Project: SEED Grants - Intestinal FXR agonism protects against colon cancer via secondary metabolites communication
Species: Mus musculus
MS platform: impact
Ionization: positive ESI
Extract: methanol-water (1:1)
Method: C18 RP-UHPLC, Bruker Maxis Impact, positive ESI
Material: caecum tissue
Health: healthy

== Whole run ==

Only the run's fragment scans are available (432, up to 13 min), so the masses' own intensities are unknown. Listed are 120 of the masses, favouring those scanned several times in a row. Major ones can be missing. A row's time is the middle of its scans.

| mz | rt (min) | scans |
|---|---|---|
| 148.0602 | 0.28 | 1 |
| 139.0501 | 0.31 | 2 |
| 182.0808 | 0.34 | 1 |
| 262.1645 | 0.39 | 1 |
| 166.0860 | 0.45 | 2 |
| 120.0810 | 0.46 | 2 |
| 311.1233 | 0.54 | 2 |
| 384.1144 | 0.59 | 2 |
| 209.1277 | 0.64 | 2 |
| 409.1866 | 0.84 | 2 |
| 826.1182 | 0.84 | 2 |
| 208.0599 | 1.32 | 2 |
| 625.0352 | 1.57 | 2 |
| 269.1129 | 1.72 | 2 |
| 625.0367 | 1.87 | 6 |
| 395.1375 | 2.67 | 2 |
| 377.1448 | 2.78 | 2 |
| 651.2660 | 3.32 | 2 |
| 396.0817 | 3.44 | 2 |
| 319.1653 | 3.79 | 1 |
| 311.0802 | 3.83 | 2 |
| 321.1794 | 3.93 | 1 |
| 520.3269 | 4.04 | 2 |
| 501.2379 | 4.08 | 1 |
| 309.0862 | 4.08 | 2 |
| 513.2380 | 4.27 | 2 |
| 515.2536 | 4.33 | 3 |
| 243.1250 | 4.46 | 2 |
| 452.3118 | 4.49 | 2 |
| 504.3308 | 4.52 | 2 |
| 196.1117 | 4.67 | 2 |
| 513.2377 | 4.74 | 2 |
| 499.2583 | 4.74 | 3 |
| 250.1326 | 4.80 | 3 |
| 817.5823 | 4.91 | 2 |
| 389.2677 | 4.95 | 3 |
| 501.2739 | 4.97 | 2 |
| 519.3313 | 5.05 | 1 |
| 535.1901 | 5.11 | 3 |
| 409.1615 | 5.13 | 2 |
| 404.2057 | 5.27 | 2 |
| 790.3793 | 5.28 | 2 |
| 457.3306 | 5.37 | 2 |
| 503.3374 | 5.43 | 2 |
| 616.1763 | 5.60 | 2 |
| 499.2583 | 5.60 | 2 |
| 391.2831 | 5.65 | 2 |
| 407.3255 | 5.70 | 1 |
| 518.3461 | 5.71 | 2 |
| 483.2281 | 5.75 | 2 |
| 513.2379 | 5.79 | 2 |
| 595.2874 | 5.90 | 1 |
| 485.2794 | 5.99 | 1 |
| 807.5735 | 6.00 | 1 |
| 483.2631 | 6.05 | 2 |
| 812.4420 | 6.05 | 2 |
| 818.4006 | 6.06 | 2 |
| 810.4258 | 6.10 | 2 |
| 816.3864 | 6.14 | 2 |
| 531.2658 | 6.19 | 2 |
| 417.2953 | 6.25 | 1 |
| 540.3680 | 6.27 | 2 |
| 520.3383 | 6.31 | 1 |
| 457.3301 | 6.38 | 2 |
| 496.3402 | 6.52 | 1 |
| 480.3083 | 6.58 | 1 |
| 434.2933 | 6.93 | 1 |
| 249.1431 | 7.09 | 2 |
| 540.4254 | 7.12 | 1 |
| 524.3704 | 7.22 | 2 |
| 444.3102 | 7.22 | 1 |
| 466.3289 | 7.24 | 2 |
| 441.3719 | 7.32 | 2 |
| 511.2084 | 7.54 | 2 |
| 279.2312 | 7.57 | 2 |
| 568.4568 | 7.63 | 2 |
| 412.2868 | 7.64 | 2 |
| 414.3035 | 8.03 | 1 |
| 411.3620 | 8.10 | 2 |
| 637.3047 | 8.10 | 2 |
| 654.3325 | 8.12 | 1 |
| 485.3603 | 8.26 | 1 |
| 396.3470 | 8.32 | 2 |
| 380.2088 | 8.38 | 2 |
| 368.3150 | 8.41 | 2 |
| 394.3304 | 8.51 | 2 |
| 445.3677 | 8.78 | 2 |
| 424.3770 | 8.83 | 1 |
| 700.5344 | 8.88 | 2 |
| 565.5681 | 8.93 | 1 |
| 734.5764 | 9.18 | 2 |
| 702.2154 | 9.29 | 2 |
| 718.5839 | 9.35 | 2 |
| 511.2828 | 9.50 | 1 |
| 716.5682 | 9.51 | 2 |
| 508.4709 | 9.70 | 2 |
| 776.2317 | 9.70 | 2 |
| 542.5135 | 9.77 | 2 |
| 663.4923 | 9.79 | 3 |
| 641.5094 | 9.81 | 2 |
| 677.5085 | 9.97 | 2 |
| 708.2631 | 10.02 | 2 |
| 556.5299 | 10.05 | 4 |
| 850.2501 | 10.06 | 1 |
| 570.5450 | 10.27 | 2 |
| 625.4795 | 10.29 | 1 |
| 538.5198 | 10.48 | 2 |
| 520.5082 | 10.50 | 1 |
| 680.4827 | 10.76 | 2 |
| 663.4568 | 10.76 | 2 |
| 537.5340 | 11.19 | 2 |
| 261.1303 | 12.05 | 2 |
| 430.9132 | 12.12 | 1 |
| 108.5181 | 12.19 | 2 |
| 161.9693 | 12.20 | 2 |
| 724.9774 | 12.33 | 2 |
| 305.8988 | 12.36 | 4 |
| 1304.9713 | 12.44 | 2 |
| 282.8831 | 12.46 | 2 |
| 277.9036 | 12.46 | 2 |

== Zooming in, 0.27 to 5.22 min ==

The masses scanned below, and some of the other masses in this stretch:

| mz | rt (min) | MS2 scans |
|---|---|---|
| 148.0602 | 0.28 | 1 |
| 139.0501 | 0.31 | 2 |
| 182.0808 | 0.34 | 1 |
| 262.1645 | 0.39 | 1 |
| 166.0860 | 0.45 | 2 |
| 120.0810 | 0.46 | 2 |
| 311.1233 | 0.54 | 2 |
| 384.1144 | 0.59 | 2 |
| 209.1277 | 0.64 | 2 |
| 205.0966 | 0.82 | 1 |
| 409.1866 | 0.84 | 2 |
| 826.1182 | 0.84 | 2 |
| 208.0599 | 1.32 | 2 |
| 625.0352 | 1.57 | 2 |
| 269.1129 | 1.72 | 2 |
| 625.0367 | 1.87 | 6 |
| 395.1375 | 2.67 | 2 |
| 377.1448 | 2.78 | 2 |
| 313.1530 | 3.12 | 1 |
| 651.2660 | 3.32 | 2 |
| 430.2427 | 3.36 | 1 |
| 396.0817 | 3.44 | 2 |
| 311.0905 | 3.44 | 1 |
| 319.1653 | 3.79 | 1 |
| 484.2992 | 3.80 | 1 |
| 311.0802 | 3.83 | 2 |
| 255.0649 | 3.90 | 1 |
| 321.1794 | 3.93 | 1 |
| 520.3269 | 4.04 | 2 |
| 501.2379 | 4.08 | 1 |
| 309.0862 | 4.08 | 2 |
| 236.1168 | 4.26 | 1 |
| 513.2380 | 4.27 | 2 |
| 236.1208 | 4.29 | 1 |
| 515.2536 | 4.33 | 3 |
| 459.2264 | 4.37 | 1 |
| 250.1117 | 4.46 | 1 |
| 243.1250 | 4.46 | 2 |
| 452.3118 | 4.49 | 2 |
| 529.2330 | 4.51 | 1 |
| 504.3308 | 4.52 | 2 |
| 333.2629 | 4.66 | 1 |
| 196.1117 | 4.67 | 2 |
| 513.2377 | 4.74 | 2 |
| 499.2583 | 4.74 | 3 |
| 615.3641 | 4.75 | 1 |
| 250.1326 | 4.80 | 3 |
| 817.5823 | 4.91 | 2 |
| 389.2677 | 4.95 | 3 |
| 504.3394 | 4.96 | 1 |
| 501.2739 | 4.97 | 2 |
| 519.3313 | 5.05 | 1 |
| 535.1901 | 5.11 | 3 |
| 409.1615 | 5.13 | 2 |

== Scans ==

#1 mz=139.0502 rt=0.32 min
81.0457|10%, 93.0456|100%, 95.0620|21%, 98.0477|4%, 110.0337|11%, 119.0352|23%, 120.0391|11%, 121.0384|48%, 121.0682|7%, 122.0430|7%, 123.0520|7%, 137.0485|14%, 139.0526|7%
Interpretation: Tentative composition C6H7N2O2+. This scan alone may not settle the call.

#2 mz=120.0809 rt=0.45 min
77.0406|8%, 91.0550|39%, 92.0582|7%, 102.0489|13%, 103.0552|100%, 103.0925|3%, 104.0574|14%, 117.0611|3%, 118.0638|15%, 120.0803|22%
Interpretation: Tentative composition C8H10N+. This scan alone may not settle the call.

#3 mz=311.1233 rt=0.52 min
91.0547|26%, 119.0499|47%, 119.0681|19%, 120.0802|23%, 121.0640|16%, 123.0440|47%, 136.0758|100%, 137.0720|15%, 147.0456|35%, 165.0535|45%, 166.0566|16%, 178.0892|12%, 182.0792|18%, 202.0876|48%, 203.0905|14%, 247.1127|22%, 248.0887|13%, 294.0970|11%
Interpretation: [M+H]+ of C14H18N2O6; probably Glutamyltyrosine, NC(CCC(=O)NC(Cc1ccc(O)cc1)C(=O)O)C(=O)O or a near isomer. Estimated probability 0.76.
Annotated peaks: 91.0547: C7H7+ | 119.0499: C8H7O+ | 120.0802: C8H10N+ | 121.0640: C8H9O+ | 123.0440: C7H7O2+ | 136.0758: C8H10NO+ | 294.0970: C14H16NO6+
Candidates for C14H18N2O6 [M+H]+, with the chance of each: Glutamyltyrosine, NC(CCC(=O)NC(Cc1ccc(O)cc1)C(=O)O)C(=O)O 47% | alpha-Glutamyl-Tyrosine, NC(CCC(=O)O)C(=O)NC(Cc1ccc(O)cc1)C(=O)O 9% | tyrosylglutamic acid, NC(Cc1ccc(O)cc1)C(=O)NC(CCC(=O)O)C(=O)O 8% | not listed 36%

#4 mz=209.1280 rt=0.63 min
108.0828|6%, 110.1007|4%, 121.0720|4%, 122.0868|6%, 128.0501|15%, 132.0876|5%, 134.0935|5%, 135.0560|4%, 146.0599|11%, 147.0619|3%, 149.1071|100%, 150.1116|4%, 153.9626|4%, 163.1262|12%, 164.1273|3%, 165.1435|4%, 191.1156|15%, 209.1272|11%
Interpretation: Composition C11H17N2O2+; not identified further. This scan alone may not settle the call. Estimated probability 0.97.
Annotated peaks: 128.0501: C9H6N+ | 146.0599: C9H8NO+ | 149.1071: C9H13N2+ | 209.1272: precursor

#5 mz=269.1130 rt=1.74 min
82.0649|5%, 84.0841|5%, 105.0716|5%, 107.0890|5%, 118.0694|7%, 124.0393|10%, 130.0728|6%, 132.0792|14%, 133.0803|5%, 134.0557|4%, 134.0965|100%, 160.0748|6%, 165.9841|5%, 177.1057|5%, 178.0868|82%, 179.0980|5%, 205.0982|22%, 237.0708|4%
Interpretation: Composition C12H17N2O5+; not identified further. This scan alone may not settle the call. Estimated probability 0.95.
Annotated peaks: 82.0649: C5H8N+ | 124.0393: C6H6NO2+ | 134.0965: C9H12N+ | 160.0748: C10H10NO+ | 178.0868: C10H12NO2+

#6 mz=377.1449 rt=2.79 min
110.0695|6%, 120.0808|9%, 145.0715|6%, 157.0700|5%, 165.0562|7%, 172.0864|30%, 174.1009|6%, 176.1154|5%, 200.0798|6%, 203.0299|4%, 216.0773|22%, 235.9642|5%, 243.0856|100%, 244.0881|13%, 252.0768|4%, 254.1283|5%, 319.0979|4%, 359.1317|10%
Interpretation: [M+H]+ of C17H20N4O6; best candidate, uncertain: Riboflavin, Cc1cc2nc3c(=O)[nH]c(=O)nc-3n(CC(O)C(O)C(O)CO)c2cc1C. Estimated probability 0.58.
Annotated peaks: 120.0808: C8H10N+ | 145.0715: C4H9N4O2+ | 172.0864: C10H10N3+ | 203.0299: C6H7N2O6+ | 216.0773: C11H10N3O2+ | 243.0856: C11H15O6+ | 252.0768: C14H10N3O2+ | 254.1283: C15H16N3O+
Candidates for C17H20N4O6 [M+H]+, with the chance of each: Riboflavin, Cc1cc2nc3c(=O)[nH]c(=O)nc-3n(CC(O)C(O)C(O)CO)c2cc1C 58% | Cc1ccc2c(nc3c(=O)[nH]c(=O)nc-3n2CC(O)C(O)C(O)CO)c1C 7% | not listed 35%

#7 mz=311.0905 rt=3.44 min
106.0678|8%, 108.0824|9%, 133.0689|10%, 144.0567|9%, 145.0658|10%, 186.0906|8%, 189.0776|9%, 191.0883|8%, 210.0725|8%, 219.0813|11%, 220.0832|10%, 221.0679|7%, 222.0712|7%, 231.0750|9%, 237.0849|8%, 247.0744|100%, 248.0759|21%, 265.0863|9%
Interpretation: Composition C18H15O5+; not identified further. Estimated probability 0.98.
Annotated peaks: 247.0744: C17H11O2+ | 265.0863: C17H13O3+

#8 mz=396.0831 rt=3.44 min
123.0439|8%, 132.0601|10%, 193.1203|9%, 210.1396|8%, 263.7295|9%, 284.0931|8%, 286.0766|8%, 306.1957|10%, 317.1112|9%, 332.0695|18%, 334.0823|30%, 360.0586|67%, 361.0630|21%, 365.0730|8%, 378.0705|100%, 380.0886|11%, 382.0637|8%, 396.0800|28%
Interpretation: Small ions: 123.0439 C7H7O2+. Ranked ion formulas (unconfirmed): C17H16F2N3O4S+, score 0.32.

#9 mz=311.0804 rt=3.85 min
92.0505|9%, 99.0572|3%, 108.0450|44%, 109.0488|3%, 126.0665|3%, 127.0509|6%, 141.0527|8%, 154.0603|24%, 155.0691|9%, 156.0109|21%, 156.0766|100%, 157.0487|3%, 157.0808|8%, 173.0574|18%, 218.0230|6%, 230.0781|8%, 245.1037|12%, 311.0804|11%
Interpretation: Likely Sulfadimethoxine, COc1cc(NS(=O)(=O)c2ccc(N)cc2)nc(OC)n1 (C12H14N4O4S, [M+H]+). Estimated probability 0.79. Class: Benzene and substituted derivatives.
Annotated peaks: 108.0450: C6H6NO+ | 127.0509: C5H7N2O2+ | 154.0603: C6H8N3O2+ from *Nc1cc(OC)nc(OC)n1 | 156.0109: C6H6NO2S+ from *S(=O)(=O)c1ccc(N)cc1 | 156.0766: C6H10N3O2+ from *Nc1cc(OC)nc(OC)n1 | 173.0574: C9H7N3O+• | 218.0230: C6H8N3O4S+ from *S(=O)(=O)Nc1cc(OC)nc(OC)n1 | 245.1037: C12H13N4O2+ | 311.0804: precursor
Candidates for C12H14N4O4S [M+H]+, with the chance of each: Sulfadimethoxine, COc1cc(NS(=O)(=O)c2ccc(N)cc2)nc(OC)n1 79% | Sulfadoxine, COc1ncnc(NS(=O)(=O)c2ccc(N)cc2)c1OC 8% | sulphamoprine, COc1cc(OC)nc(NS(=O)(=O)c2ccc(N)cc2)n1 7% | not listed 6%

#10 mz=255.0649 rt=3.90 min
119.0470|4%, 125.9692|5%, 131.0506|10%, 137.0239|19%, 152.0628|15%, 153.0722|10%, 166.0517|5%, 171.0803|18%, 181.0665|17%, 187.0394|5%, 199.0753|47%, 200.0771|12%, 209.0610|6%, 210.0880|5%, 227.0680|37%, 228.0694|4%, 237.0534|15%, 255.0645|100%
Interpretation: Composition C15H11O4+; not identified further. Estimated probability 1.00.
Annotated peaks: 137.0239: C7H5O3+ | 152.0628: C12H8+• | 171.0803: C12H11O+ | 187.0394: C11H7O3+ | 199.0753: C13H11O2+ | 237.0534: C15H9O3+ | 255.0645: precursor
Candidates for C15H10O4 [M+H]+, with the chance of each: Hispidol, O=C1C(=Cc2ccc(O)cc2)Oc2cc(O)ccc21 12% | Daidzein, O=c1c(-c2ccc(O)cc2)coc2cc(O)ccc12 5% | not listed 83%

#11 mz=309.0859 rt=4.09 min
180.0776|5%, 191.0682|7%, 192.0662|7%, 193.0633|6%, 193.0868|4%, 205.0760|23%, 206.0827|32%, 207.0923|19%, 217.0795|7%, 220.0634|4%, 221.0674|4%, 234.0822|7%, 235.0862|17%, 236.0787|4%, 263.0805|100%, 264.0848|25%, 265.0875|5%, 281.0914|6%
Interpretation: Likely Flazin, O=C(O)c1cc2c([nH]c3ccccc32)c(-c2ccc(CO)o2)n1 (C17H12N2O4, [M+H]+). Estimated probability 0.78.
Annotated peaks: 205.0760: C14H9N2+ | 206.0827: C14H10N2+• | 207.0923: C14H11N2+ | 235.0862: C15H11N2O+ | 263.0805: C16H11N2O2+ | 281.0914: C16H13N2O3+
Candidates for C17H12N2O4 [M+H]+, with the chance of each: Flazin, O=C(O)c1cc2c([nH]c3ccccc32)c(-c2ccc(CO)o2)n1 78% | not listed 22%

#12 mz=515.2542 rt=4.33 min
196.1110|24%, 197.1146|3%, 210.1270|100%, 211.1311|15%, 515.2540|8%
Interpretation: Ranked ion formulas (unconfirmed): C26H40N2NaO5S+, score 0.11.

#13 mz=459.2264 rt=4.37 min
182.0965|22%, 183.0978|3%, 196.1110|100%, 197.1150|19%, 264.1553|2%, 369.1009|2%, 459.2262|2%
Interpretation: Ranked ion formulas (unconfirmed): C20H35N4O6S+, score 0.12.

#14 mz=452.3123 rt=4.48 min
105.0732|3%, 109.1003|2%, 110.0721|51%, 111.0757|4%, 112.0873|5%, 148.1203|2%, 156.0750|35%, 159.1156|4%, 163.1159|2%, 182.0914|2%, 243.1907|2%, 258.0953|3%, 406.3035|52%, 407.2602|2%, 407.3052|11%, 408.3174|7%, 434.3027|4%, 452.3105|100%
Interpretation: Tentative composition C24H42N3O5+. This scan alone may not settle the call.

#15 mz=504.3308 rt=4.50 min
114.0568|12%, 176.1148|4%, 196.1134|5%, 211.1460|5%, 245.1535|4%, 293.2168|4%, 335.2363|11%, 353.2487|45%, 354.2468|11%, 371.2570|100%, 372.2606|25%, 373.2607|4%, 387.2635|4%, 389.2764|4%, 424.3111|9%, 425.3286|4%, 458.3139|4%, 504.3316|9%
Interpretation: Tentative composition C29H46NO6+. Estimated probability 0.86.
Annotated peaks: 353.2487: C24H33O2+ | 371.2570: C24H35O3+ | 504.3316: precursor

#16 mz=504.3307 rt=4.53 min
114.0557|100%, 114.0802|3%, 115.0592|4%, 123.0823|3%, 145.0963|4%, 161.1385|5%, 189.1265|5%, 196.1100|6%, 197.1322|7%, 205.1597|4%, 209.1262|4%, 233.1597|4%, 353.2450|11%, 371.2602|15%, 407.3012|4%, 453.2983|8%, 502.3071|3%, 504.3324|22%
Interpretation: Composition C29H46NO6+; not identified further. Estimated probability 0.95.
Annotated peaks: 114.0557: C5H8NO2+ | 189.1265: C13H17O+ | 197.1322: C15H17+ | 371.2602: C27H33N+• | 504.3324: precursor
Candidates for C29H45NO6 [M+H]+, with the chance of each: C#CCC(NC(=O)CCC(C)C1CCC2C3C(O)CC4CC(O)CCC4(C)C3CC(O)C12C)C(=O)O 15% | not listed 85%

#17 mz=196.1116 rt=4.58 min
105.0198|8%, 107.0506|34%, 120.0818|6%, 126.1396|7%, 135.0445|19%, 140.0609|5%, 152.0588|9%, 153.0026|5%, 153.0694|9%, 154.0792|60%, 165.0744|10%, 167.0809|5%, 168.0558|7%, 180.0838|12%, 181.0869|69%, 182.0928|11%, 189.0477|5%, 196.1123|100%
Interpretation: Tentative composition C14H14N+. This spectrum alone may not be enough to confirm it.

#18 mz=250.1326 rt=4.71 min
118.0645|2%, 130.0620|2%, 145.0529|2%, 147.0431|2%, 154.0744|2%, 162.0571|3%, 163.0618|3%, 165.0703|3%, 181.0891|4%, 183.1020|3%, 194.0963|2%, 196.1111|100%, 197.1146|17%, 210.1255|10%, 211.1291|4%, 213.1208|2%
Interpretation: Ranked ion formulas (unconfirmed): C16H16N3+, score 0.12.

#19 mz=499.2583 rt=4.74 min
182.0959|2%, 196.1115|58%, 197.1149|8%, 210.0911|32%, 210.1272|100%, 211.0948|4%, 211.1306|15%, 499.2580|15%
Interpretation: Likely formula C31H34N2O4 ([M+H]+, ion C31H35N2O4+). Estimated probability 0.87.
Annotated peaks: 196.1115: C14H14N+ | 210.0911: C14H12NO+ | 210.1272: C15H16N+ | 499.2580: precursor
Candidates for C31H34N2O4 [M+H]+, with the chance of each: CN(C)c1ccc(-c2ccc(CN(C(=O)C3CCCCC3)c3cccc(C=CC(=O)OO)c3)cc2)cc1 (in silico) 11% | COC(=O)C=Cc1cccc(N(Cc2ccc(-c3ccc(N(C)C)cc3)cc2)C(=O)C2CCOCC2)c1 7% | not listed 82%

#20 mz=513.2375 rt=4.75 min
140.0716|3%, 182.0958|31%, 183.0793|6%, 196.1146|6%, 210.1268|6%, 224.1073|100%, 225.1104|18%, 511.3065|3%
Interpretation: Ranked ion formulas (unconfirmed): C23H37N4O7S+, score 0.18.

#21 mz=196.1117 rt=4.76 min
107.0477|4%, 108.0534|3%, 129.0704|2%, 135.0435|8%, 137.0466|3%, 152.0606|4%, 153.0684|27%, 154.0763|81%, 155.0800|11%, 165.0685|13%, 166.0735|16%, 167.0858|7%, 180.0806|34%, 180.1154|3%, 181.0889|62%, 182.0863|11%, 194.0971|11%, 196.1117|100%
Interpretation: Tentative composition C14H14N+. This spectrum alone may not be enough to confirm it.

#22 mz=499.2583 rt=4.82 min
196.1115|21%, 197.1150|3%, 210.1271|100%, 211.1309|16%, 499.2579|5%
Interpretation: Likely formula C31H34N2O4 ([M+H]+, ion C31H35N2O4+). Estimated probability 0.87.
Annotated peaks: 196.1115: C14H14N+ | 210.1271: C15H16N+ | 499.2579: precursor
Candidates for C31H34N2O4 [M+H]+, with the chance of each: CN(C)c1ccc(-c2ccc(CN(C(=O)C3CCCCC3)c3cccc(C=CC(=O)OO)c3)cc2)cc1 (in silico) 11% | COC(=O)C=Cc1cccc(N(Cc2ccc(-c3ccc(N(C)C)cc3)cc2)C(=O)C2CCOCC2)c1 7% | not listed 82%

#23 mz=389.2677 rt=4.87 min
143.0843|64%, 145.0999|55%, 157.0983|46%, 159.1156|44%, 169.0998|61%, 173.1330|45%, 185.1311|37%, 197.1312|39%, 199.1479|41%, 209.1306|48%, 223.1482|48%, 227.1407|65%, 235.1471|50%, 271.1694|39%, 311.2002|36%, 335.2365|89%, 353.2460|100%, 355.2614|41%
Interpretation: Composition C24H37O4+; not identified further.

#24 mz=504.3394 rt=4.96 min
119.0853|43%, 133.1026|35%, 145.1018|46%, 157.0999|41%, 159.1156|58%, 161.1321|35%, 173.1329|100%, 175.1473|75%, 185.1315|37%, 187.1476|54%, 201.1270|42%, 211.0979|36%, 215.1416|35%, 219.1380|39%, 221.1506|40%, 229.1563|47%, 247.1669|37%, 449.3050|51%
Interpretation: Composition C30H47O6+; not identified further. What was isolated is the M+1 isotope of that ion.

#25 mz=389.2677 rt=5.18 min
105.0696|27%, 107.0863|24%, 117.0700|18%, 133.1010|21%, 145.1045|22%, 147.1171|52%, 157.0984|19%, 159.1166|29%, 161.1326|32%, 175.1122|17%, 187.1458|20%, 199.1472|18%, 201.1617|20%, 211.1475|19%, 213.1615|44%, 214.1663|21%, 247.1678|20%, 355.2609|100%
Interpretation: Composition C24H37O4+; not identified further. This scan alone may not settle the call.

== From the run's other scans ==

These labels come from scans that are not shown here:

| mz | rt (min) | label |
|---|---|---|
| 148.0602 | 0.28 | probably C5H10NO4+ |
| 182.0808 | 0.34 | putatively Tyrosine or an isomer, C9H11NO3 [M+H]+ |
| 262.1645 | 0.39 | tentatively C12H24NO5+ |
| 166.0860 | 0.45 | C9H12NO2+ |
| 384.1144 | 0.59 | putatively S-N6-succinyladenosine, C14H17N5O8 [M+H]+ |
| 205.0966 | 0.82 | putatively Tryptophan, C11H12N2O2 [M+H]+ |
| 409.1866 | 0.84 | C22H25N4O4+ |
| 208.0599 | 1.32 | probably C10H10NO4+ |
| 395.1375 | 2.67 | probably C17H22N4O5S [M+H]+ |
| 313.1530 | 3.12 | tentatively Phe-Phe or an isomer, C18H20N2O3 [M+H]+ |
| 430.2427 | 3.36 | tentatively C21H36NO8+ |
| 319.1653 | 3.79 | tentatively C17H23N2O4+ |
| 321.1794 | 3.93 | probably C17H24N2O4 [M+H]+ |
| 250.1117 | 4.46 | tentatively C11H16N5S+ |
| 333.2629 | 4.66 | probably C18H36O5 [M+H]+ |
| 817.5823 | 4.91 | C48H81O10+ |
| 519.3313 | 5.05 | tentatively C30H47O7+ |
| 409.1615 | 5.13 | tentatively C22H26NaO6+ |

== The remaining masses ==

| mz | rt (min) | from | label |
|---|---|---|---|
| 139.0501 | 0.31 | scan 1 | tentatively C6H7N2O2+ |
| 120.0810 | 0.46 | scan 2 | tentatively C8H10N+ |
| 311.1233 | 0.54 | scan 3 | likely Glutamyltyrosine or an isomer, C14H18N2O6 [M+H]+ |
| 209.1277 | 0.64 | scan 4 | probably C11H17N2O2+ |
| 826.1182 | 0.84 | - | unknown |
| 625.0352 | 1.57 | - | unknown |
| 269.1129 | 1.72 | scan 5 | probably C12H17N2O5+ |
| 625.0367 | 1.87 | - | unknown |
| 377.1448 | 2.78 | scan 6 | tentatively Riboflavin, C17H20N4O6 [M+H]+ |
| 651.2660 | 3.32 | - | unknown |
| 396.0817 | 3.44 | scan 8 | unknown |
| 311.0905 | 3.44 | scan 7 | C18H15O5+ |
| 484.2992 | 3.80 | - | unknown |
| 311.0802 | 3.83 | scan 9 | likely Sulfadimethoxine, C12H14N4O4S [M+H]+, often an added standard |
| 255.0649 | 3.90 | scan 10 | C15H11O4+ |
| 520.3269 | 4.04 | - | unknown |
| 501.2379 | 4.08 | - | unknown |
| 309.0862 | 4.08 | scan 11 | likely Flazin, C17H12N2O4 [M+H]+ |
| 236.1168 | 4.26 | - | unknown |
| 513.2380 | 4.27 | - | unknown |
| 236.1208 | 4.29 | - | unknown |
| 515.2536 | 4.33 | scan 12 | unknown |
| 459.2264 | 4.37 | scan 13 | unknown |
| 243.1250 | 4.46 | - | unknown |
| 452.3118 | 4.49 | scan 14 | tentatively C24H42N3O5+ |
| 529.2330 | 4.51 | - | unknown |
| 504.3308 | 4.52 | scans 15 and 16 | tentatively C29H46NO6+ |
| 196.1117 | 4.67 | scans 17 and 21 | tentatively C14H14N+ |
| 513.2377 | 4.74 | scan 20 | unknown |
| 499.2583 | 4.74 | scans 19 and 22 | probably C31H34N2O4 [M+H]+ |
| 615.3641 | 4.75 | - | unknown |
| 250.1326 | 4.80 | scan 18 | unknown |
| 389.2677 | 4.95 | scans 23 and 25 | probably C24H37O4+ |
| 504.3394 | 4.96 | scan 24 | perhaps an isotope peak of C30H47O6+ |
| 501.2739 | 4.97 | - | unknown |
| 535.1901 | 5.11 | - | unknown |